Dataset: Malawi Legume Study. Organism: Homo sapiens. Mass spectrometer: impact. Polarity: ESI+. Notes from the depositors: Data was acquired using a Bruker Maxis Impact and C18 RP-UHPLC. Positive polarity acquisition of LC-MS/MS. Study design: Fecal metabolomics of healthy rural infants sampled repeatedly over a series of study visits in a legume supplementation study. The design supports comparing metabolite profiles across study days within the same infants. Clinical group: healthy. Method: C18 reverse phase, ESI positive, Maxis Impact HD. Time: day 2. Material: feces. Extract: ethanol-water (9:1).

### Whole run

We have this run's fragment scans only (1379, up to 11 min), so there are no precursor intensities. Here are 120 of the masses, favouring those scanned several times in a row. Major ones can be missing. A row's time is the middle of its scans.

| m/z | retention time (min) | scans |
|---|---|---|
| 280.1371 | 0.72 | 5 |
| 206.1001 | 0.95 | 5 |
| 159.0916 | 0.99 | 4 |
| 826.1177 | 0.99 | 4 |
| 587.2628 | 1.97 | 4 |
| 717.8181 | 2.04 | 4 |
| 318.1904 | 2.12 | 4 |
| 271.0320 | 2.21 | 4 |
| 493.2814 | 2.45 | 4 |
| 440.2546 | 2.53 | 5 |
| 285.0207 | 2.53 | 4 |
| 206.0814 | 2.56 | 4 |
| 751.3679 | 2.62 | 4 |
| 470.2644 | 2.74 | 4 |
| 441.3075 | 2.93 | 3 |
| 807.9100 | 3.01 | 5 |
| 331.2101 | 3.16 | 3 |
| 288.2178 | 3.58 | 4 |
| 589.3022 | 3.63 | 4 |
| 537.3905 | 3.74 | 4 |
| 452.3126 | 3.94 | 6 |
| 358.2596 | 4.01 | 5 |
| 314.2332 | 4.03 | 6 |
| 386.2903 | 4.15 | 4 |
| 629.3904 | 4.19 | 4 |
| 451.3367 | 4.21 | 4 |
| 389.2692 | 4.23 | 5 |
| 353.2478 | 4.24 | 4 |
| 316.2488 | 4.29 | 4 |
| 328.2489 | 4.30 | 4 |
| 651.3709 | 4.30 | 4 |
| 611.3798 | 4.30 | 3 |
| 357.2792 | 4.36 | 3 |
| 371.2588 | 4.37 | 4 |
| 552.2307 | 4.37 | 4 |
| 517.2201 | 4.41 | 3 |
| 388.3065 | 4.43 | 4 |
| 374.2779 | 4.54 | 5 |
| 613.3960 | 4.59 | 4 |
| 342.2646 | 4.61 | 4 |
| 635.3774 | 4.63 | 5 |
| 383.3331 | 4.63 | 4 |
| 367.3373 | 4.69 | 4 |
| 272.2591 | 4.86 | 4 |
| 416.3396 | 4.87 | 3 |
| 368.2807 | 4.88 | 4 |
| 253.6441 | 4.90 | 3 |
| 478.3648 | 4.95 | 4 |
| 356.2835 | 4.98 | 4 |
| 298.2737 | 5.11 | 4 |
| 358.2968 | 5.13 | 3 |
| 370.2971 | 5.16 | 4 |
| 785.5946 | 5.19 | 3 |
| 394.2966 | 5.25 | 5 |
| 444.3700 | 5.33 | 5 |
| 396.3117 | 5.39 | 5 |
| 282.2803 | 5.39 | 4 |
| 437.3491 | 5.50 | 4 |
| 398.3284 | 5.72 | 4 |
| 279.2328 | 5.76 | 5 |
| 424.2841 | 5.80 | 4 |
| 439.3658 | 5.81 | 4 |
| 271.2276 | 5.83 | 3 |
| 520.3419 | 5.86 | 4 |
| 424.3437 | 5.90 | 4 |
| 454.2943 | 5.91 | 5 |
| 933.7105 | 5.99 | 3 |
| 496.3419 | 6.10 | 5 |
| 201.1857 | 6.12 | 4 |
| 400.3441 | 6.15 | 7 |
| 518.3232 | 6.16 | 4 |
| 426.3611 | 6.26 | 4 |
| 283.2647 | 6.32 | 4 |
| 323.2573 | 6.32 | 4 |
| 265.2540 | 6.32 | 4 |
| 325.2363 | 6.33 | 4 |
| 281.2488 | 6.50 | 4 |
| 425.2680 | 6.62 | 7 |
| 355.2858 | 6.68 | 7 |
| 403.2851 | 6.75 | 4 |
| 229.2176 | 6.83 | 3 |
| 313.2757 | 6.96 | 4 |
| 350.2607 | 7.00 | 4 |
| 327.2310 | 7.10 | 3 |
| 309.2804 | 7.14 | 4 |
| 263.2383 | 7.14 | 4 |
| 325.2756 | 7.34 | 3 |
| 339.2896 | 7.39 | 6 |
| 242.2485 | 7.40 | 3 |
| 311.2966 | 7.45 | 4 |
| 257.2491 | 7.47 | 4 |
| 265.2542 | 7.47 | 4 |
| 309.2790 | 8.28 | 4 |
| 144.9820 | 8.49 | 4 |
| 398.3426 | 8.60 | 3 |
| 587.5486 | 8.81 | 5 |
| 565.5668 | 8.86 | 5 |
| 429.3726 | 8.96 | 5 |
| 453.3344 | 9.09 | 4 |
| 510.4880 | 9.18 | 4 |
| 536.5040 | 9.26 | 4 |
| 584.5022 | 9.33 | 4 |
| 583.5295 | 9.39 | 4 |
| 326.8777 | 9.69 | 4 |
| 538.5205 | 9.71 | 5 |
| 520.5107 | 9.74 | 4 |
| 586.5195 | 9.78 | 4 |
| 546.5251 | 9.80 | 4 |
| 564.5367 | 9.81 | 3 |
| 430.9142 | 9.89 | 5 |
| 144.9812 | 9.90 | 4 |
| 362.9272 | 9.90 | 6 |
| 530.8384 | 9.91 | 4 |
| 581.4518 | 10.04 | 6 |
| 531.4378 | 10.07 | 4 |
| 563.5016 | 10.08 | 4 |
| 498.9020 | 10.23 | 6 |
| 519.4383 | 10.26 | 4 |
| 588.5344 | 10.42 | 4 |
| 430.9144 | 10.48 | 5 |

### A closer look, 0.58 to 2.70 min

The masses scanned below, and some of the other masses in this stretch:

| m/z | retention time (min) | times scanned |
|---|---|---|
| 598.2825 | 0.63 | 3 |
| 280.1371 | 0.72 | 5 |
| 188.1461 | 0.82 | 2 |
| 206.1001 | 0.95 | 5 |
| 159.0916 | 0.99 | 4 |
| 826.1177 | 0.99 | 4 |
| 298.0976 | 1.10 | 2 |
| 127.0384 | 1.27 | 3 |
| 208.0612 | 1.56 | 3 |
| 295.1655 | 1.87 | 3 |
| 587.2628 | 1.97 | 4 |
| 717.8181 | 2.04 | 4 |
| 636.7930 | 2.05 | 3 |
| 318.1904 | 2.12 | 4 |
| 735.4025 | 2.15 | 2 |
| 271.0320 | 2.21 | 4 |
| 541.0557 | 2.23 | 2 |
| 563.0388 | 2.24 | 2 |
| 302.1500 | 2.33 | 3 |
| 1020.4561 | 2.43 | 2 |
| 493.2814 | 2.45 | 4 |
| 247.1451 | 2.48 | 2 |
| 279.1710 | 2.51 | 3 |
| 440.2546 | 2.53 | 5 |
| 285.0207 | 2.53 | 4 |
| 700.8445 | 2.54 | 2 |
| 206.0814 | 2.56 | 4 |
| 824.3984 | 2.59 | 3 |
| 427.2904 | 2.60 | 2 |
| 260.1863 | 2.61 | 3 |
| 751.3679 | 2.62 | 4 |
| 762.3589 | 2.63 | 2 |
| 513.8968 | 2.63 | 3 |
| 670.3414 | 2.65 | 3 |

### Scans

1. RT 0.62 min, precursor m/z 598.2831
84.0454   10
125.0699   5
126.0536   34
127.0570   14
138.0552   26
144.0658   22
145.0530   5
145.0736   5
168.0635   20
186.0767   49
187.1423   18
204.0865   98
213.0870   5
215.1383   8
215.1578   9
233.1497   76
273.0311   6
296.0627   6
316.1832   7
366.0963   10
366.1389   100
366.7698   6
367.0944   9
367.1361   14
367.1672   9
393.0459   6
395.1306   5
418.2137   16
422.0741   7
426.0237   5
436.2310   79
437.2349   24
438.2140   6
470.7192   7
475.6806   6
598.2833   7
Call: Likely formula C24H43N3O14 ([M+H]+, ion C24H44N3O14+). (p = 0.95). Likely class: Organooxygen compounds.
Peak assignments:
598.2833 C24H44N3O14+ (precursor)
438.2140 C22H32NO8+
395.1306 C14H23N2O11+
367.1672 C14H27N2O9+
367.1361 C13H23N2O10+
366.1389 C14H24NO10+
366.0963 C8H20N3O13+
296.0627 C9H14NO10+
233.1497 C10H21N2O4+
215.1383 C10H19N2O3+
213.0870 C9H13N2O4+
204.0865 C8H14NO5+
187.1423 C9H19N2O2+
186.0767 C8H12NO4+
144.0658 C6H10NO3+
138.0552 C7H8NO2+
126.0536 C6H8NO2+
125.0699 C6H9N2O+
84.0454 C4H6NO+
Chance of each structure for C24H43N3O14 [M+H]+:
CCC(C)C(NC(=O)C(N)C(C)OC1OC(CO)C(O)C(OC2OC(CO)C(O)C(O)C2O)C1NC(C)=O)C(=O)O (in silico): 0.11
CC(=O)NC1C(OC(C)C(N)C(=O)NC(CC(C)C)C(=O)O)OC(CO)C(O)C1OC1OC(CO)C(O)C(O)C1O (in silico): 0.04
not listed: 0.85

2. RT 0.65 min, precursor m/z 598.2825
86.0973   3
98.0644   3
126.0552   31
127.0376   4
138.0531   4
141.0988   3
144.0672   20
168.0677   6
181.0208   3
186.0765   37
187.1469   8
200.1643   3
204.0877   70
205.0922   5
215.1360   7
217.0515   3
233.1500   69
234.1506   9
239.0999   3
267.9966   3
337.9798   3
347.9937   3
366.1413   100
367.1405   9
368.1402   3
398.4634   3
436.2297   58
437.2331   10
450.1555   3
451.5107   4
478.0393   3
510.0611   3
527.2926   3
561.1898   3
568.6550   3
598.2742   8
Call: Likely formula C24H43N3O14 ([M+H]+, ion C24H44N3O14+). (p = 0.97). Likely class: Organooxygen compounds.
Peak assignments:
598.2742 C24H44N3O14+ (precursor)
436.2297 C18H34N3O9+
366.1413 C14H24NO10+
233.1500 C10H21N2O4+
204.0877 C8H14NO5+
187.1469 C14H19+
186.0765 C8H12NO4+
126.0552 C6H8NO2+
Chance of each structure for C24H43N3O14 [M+H]+:
CCC(C)C(NC(=O)C(N)C(C)OC1OC(CO)C(O)C(OC2OC(CO)C(O)C(O)C2O)C1NC(C)=O)C(=O)O (in silico): 0.11
CC(=O)NC1C(OC(C)C(N)C(=O)NC(CC(C)C)C(=O)O)OC(CO)C(O)C1OC1OC(CO)C(O)C(O)C1O (in silico): 0.04
not listed: 0.85

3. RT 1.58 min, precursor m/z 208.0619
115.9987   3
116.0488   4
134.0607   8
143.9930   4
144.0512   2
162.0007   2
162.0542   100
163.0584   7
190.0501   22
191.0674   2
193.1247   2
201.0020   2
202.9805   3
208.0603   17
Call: Likely formula C10H9NO4 ([M+H]+, ion C10H10NO4+). (p = 0.95).
Peak assignments:
208.0603 C10H10NO4+ (precursor)
190.0501 C10H8NO3+
162.0542 C9H8NO2+
134.0607 C8H8NO+
116.0488 C8H6N+
Chance of each structure for C10H9NO4 [M+H]+:
2-(6-hydroxy-2-oxo-1,3-dihydroindol-3-yl)acetic acid, O=C(O)CC1C(=O)Nc2cc(O)ccc21: 0.08
2-(7-hydroxy-2-oxo-1,3-dihydroindol-3-yl)acetic acid, O=C(O)CC1C(=O)Nc2c(O)cccc21: 0.07
2-(5-hydroxy-2-oxo-1,3-dihydroindol-3-yl)acetic acid, O=C(O)CC1C(=O)Nc2ccc(O)cc21 (in silico): 0.05
not listed: 0.80

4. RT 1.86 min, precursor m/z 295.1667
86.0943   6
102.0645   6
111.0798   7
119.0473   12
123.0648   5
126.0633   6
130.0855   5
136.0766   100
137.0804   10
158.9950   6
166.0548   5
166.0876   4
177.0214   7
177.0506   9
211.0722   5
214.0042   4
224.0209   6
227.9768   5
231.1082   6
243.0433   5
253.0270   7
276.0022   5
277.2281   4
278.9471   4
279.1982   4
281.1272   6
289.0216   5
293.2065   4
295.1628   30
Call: Likely formula C15H22N2O4 ([M+H]+, ion C15H23N2O4+). (p = 0.98). Likely class: Carboxylic acids and derivatives.
Peak assignments:
295.1628 C15H23N2O4+ (precursor)
211.0722 C9H11N2O4+
166.0876 C9H12NO2+
136.0766 C8H10NO+
130.0855 C6H12NO2+
123.0648 C4H11O4+
111.0798 C7H11O+

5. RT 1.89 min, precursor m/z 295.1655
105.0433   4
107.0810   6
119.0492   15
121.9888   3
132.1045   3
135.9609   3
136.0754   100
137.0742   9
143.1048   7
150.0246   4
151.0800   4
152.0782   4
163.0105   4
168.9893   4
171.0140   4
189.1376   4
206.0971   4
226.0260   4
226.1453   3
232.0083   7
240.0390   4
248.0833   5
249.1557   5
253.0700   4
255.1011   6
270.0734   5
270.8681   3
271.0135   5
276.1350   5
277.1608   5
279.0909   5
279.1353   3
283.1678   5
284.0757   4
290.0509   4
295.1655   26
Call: Likely formula C15H22N2O4 ([M+H]+, ion C15H23N2O4+). (p = 0.93). Likely class: Carboxylic acids and derivatives.
Peak assignments:
295.1655 C15H23N2O4+ (precursor)
136.0754 C8H10NO+
119.0492 C8H7O+
107.0810 C3H11N2O2+
105.0433 C6H5N2+

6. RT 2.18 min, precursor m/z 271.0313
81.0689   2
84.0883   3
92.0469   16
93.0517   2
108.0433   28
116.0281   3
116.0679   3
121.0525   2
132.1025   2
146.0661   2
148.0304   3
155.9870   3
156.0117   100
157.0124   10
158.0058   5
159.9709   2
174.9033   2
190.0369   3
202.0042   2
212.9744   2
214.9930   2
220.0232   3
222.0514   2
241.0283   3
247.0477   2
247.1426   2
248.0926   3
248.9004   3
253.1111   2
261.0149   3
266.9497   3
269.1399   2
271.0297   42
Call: C9H10N4O2S2, [M+H]+: sulfamethizole or an isomer (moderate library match). Cc1nnc(NS(=O)(=O)c2ccc(N)cc2)s1. (Benzene and substituted derivatives).
Peak assignments:
271.0297 C9H11N4O2S2+ (precursor)
156.0117 C6H6NO2S+
116.0281 C3H6N3S+
108.0433 C6H6NO+

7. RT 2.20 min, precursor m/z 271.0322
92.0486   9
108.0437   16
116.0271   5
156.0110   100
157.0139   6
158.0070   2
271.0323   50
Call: Neutral formula C9H10N4O2S2 ([M+H]+); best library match sulfamethizole, SMILES c1cc(S(=O)(=O)Nc2nnc(C)s2)ccc1N. Regioisomers cannot be ruled out by MS2. Class: Benzenoids / Benzene and substituted derivatives.
Peak assignments:
271.0323 C9H11N4O2S2+ (precursor)
156.0110 C6H6NO2S+
116.0271 C3H6N3S+
108.0437 C6H6NO+
92.0486 C6H6N+

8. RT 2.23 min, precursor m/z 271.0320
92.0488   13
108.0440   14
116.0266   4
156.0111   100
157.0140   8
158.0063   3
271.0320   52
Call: Putatively sulfamethizole (C9H10N4O2S2, [M+H]+): Cc1nnc(NS(=O)(=O)c2ccc(N)cc2)s1. (Benzenoids / Benzene and substituted derivatives).
Peak assignments:
271.0320 C9H11N4O2S2+ (precursor)
156.0111 C6H6NO2S+
116.0266 C3H6N3S+
108.0440 C6H6NO+
92.0488 C6H6N+

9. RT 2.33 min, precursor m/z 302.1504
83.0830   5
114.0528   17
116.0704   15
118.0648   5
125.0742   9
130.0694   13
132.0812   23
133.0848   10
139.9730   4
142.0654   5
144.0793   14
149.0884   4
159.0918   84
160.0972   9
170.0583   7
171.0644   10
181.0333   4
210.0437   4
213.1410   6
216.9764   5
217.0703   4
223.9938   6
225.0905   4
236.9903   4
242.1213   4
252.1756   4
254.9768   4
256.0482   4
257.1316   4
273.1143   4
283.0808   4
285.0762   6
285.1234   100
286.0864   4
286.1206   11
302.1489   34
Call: Formula C16H19N3O3, ion [M+H]+. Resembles trp-pro (NC(Cc1c[nH]c2ccccc12)C(=O)N1CCCC1C(=O)O) but not peak for peak; possibly an isomer. Class: Organic acids and derivatives > Carboxylic acids and derivatives.
Peak assignments:
302.1489 C16H20N3O3+ (precursor)
285.1234 C16H17N2O3+
170.0583 C11H8NO+
159.0918 C10H11N2+
144.0793 C10H10N+
132.0812 C9H10N+

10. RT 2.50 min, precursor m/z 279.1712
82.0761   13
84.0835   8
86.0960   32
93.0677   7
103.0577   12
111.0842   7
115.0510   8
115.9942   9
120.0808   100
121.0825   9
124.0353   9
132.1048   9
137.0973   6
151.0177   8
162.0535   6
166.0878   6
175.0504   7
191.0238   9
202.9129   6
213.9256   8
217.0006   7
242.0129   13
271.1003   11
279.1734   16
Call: Likely formula C15H22N2O3 ([M+H]+, ion C15H23N2O3+). (p = 0.97). Likely class: Carboxylic acids and derivatives.
Peak assignments:
162.0535 C9H8NO2+
137.0973 C9H13O+
120.0808 C8H10N+
115.0510 C4H7N2O2+
86.0960 C5H12N+
Chance of each structure for C15H22N2O3 [M+H]+:
H-Phe-Leu-OH, CC(C)CC(NC(=O)C(N)Cc1ccccc1)C(=O)O: 0.04
H-Leu-Phe-OH, CC(C)CC(N)C(=O)NC(Cc1ccccc1)C(=O)O: 0.03
Phenylalanylisoleucine, CCC(C)C(NC(=O)C(N)Cc1ccccc1)C(=O)O: 0.03
not listed: 0.90

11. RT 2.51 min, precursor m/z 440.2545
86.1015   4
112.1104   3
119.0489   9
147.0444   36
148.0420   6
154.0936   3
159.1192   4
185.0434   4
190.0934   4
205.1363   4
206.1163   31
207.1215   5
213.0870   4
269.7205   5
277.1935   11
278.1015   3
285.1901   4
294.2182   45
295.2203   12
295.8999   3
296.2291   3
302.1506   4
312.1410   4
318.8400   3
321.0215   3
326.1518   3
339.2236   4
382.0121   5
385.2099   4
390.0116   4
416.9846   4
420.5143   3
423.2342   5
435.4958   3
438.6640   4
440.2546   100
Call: Likely formula C25H33N3O4 ([M+H]+, ion C25H34N3O4+). (p = 0.92). Likely class: Cinnamic acids and derivatives.
Peak assignments:
440.2546 C25H34N3O4+ (precursor)
385.2099 C22H29N2O4+
302.1506 C16H20N3O3+
294.2182 C16H28N3O2+
277.1935 C21H25+
213.0870 C9H13N2O4+
206.1163 C12H16NO2+
147.0444 C9H7O2+
119.0489 C8H7O+
112.1104 C7H14N+
Chance of each structure for C25H33N3O4 [M+H]+:
NCCCCN(CCCNC(=O)CCc1ccc(O)cc1)C(=O)C=Cc1ccc(O)cc1 (in silico): 0.13
O=C(C=Cc1ccc(O)cc1)NCCCCNCCCNC(=O)CCc1ccc(O)cc1 (in silico): 0.09
not listed: 0.78

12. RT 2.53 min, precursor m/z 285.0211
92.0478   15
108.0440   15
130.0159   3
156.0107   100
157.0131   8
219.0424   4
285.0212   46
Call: [M+H]+, C10H9ClN4O2S, Nc1ccc(S(=O)(=O)Nc2ccc(Cl)nn2)cc1, Sulfachloropyridazine [level 2] Ambiguous: Sulfaclozine (Nc1ccc(S(=O)(=O)Nc2cncc(Cl)n2)cc1) fits too. Belongs to Benzenoids / Benzene and substituted derivatives.
Peak assignments:
285.0212 C10H10ClN4O2S+ (precursor)
156.0107 C6H6NO2S+
130.0159 C4H5ClN3+
108.0440 C6H6NO+
92.0478 C6H6N+

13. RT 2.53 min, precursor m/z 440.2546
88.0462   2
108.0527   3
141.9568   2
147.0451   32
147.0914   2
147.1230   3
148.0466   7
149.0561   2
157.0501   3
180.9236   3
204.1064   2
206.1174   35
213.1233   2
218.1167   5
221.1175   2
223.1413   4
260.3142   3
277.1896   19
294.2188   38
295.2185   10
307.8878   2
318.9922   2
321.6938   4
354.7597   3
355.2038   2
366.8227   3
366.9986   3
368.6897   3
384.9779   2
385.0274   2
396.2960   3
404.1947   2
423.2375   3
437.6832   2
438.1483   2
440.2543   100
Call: Likely formula C25H33N3O4 ([M+H]+, ion C25H34N3O4+). (p = 0.93). Likely class: Cinnamic acids and derivatives.
Peak assignments:
440.2543 C25H34N3O4+ (precursor)
295.2185 C20H27N2+
277.1896 C16H25N2O2+
221.1175 C13H17O3+
218.1167 C13H16NO2+
213.1233 C10H17N2O3+
206.1174 C12H16NO2+
157.0501 C7H9O4+
149.0561 C4H9N2O4+
147.0914 C9H11N2+
147.0451 C9H7O2+
Chance of each structure for C25H33N3O4 [M+H]+:
NCCCCN(CCCNC(=O)CCc1ccc(O)cc1)C(=O)C=Cc1ccc(O)cc1 (in silico): 0.13
O=C(C=Cc1ccc(O)cc1)NCCCCNCCCNC(=O)CCc1ccc(O)cc1 (in silico): 0.09
not listed: 0.78

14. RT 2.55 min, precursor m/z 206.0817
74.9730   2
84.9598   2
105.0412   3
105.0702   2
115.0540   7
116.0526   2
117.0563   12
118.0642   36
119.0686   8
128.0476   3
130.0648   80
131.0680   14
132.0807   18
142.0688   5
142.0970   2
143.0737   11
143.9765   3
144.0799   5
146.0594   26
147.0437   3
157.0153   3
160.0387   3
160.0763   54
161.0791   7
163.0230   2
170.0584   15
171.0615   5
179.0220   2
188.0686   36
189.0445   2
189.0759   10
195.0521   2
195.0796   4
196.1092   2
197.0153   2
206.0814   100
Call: Level 2: Indolelactic acid | C11H11NO3 | [M+H]+ | O=C(O)C(O)Cc1c[nH]c2ccccc12. (Organoheterocyclic compounds > Indoles and derivatives).
Peak assignments:
206.0814 C11H12NO3+ (precursor)
188.0686 C11H10NO2+
170.0584 C11H8NO+
160.0763 C10H10NO+
146.0594 C9H8NO+
132.0807 C9H10N+
130.0648 C9H8N+ indolylmethyl (quinolinium)
118.0642 C8H8N+
115.0540 C9H7+

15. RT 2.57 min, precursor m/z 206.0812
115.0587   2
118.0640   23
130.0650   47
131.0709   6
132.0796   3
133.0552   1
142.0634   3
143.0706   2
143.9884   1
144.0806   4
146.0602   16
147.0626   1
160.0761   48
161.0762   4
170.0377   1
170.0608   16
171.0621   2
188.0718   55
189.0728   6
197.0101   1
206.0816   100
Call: Putatively Indolelactic acid (C11H11NO3, [M+H]+): O=C(O)C(O)Cc1c[nH]c2ccccc12 A positional isomer or stereoisomer could give the same spectrum. Class: Organoheterocyclic compounds / Indoles and derivatives.
Peak assignments:
206.0816 C11H12NO3+ (precursor)
188.0718 C11H10NO2+
170.0608 C11H8NO+
160.0761 C10H10NO+
146.0602 C9H8NO+
144.0806 C10H10N+
142.0634 C10H8N+
132.0796 C9H10N+
130.0650 C9H8N+ indolylmethyl (quinolinium)
118.0640 C8H8N+

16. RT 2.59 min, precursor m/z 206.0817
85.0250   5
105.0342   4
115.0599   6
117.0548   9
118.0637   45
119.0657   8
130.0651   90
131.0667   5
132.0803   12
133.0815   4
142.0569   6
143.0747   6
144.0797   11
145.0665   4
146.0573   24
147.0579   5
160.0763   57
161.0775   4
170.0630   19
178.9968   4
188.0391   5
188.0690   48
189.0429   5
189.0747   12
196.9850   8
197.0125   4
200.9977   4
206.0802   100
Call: Level 2: Indolelactic acid | C11H11NO3 | [M+H]+ | O=C(O)C(O)Cc1c[nH]c2ccccc12. (Indoles and derivatives).
Peak assignments:
206.0802 C11H12NO3+ (precursor)
188.0690 C11H10NO2+
160.0763 C10H10NO+
144.0797 C10H10N+
132.0803 C9H10N+
130.0651 C9H8N+ indolylmethyl (quinolinium)
118.0637 C8H8N+

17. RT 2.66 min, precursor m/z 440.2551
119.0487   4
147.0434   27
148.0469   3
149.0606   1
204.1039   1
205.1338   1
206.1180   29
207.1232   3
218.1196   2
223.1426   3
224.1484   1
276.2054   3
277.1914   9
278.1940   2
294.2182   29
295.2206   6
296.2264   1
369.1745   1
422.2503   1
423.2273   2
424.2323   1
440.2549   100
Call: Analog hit: Dicoumaroyl Spermidine | O=C(C=Cc1ccc(O)cc1)NCCCCNCCCNC(=O)C=Cc1ccc(O)cc1 | [M+H]+ | delta +2.0157 | +H2. (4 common, 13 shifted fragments) So [M+H]+ of C25H33N3O4. Reads as two more hydrogens (a reduced form). The scaffold is a hypothesis.
Peak assignments:
440.2549 C25H34N3O4+ (precursor)
423.2273 C25H31N2O4+
294.2182 C16H28N3O2+
277.1914 C16H25N2O2+
276.2054 C16H26N3O+
223.1426 C12H19N2O2+
206.1180 C12H16NO2+
205.1338 C12H17N2O+
149.0606 C9H9O2+
147.0434 C9H7O2+
119.0487 C8H7O+

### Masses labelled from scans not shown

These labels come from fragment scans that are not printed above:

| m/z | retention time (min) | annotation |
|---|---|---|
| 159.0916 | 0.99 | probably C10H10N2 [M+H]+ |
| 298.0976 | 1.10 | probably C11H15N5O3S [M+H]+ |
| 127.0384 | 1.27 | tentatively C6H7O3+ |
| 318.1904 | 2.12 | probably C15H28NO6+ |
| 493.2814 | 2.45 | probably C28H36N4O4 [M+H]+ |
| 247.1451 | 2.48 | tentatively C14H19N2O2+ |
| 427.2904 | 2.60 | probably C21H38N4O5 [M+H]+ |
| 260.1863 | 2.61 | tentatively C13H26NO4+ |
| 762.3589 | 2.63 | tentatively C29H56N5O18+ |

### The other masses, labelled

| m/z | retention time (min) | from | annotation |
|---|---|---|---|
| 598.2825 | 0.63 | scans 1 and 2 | probably C24H43N3O14 [M+H]+ |
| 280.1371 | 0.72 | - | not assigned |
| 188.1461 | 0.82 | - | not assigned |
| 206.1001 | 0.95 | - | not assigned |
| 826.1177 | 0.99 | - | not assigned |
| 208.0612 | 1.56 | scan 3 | probably C10H9NO4 [M+H]+ |
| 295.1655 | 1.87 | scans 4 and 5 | probably C15H22N2O4 [M+H]+ |
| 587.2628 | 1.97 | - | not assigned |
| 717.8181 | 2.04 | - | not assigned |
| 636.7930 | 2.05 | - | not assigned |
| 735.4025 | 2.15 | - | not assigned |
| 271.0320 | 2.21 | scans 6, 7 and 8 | putatively sulfamethizole, C9H10N4O2S2 [M+H]+, often an added standard |
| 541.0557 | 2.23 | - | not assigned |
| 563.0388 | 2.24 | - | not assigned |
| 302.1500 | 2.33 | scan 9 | tentatively trp-pro or an isomer, C16H19N3O3 [M+H]+ |
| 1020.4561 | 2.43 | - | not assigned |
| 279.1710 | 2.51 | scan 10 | probably C15H22N2O3 [M+H]+ |
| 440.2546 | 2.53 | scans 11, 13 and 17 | probably C25H33N3O4 [M+H]+ |
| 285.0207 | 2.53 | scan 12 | putatively Sulfachloropyridazine or an isomer, C10H9ClN4O2S [M+H]+, often an added standard |
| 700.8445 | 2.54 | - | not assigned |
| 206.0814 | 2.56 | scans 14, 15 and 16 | putatively Indolelactic acid, C11H11NO3 [M+H]+ |
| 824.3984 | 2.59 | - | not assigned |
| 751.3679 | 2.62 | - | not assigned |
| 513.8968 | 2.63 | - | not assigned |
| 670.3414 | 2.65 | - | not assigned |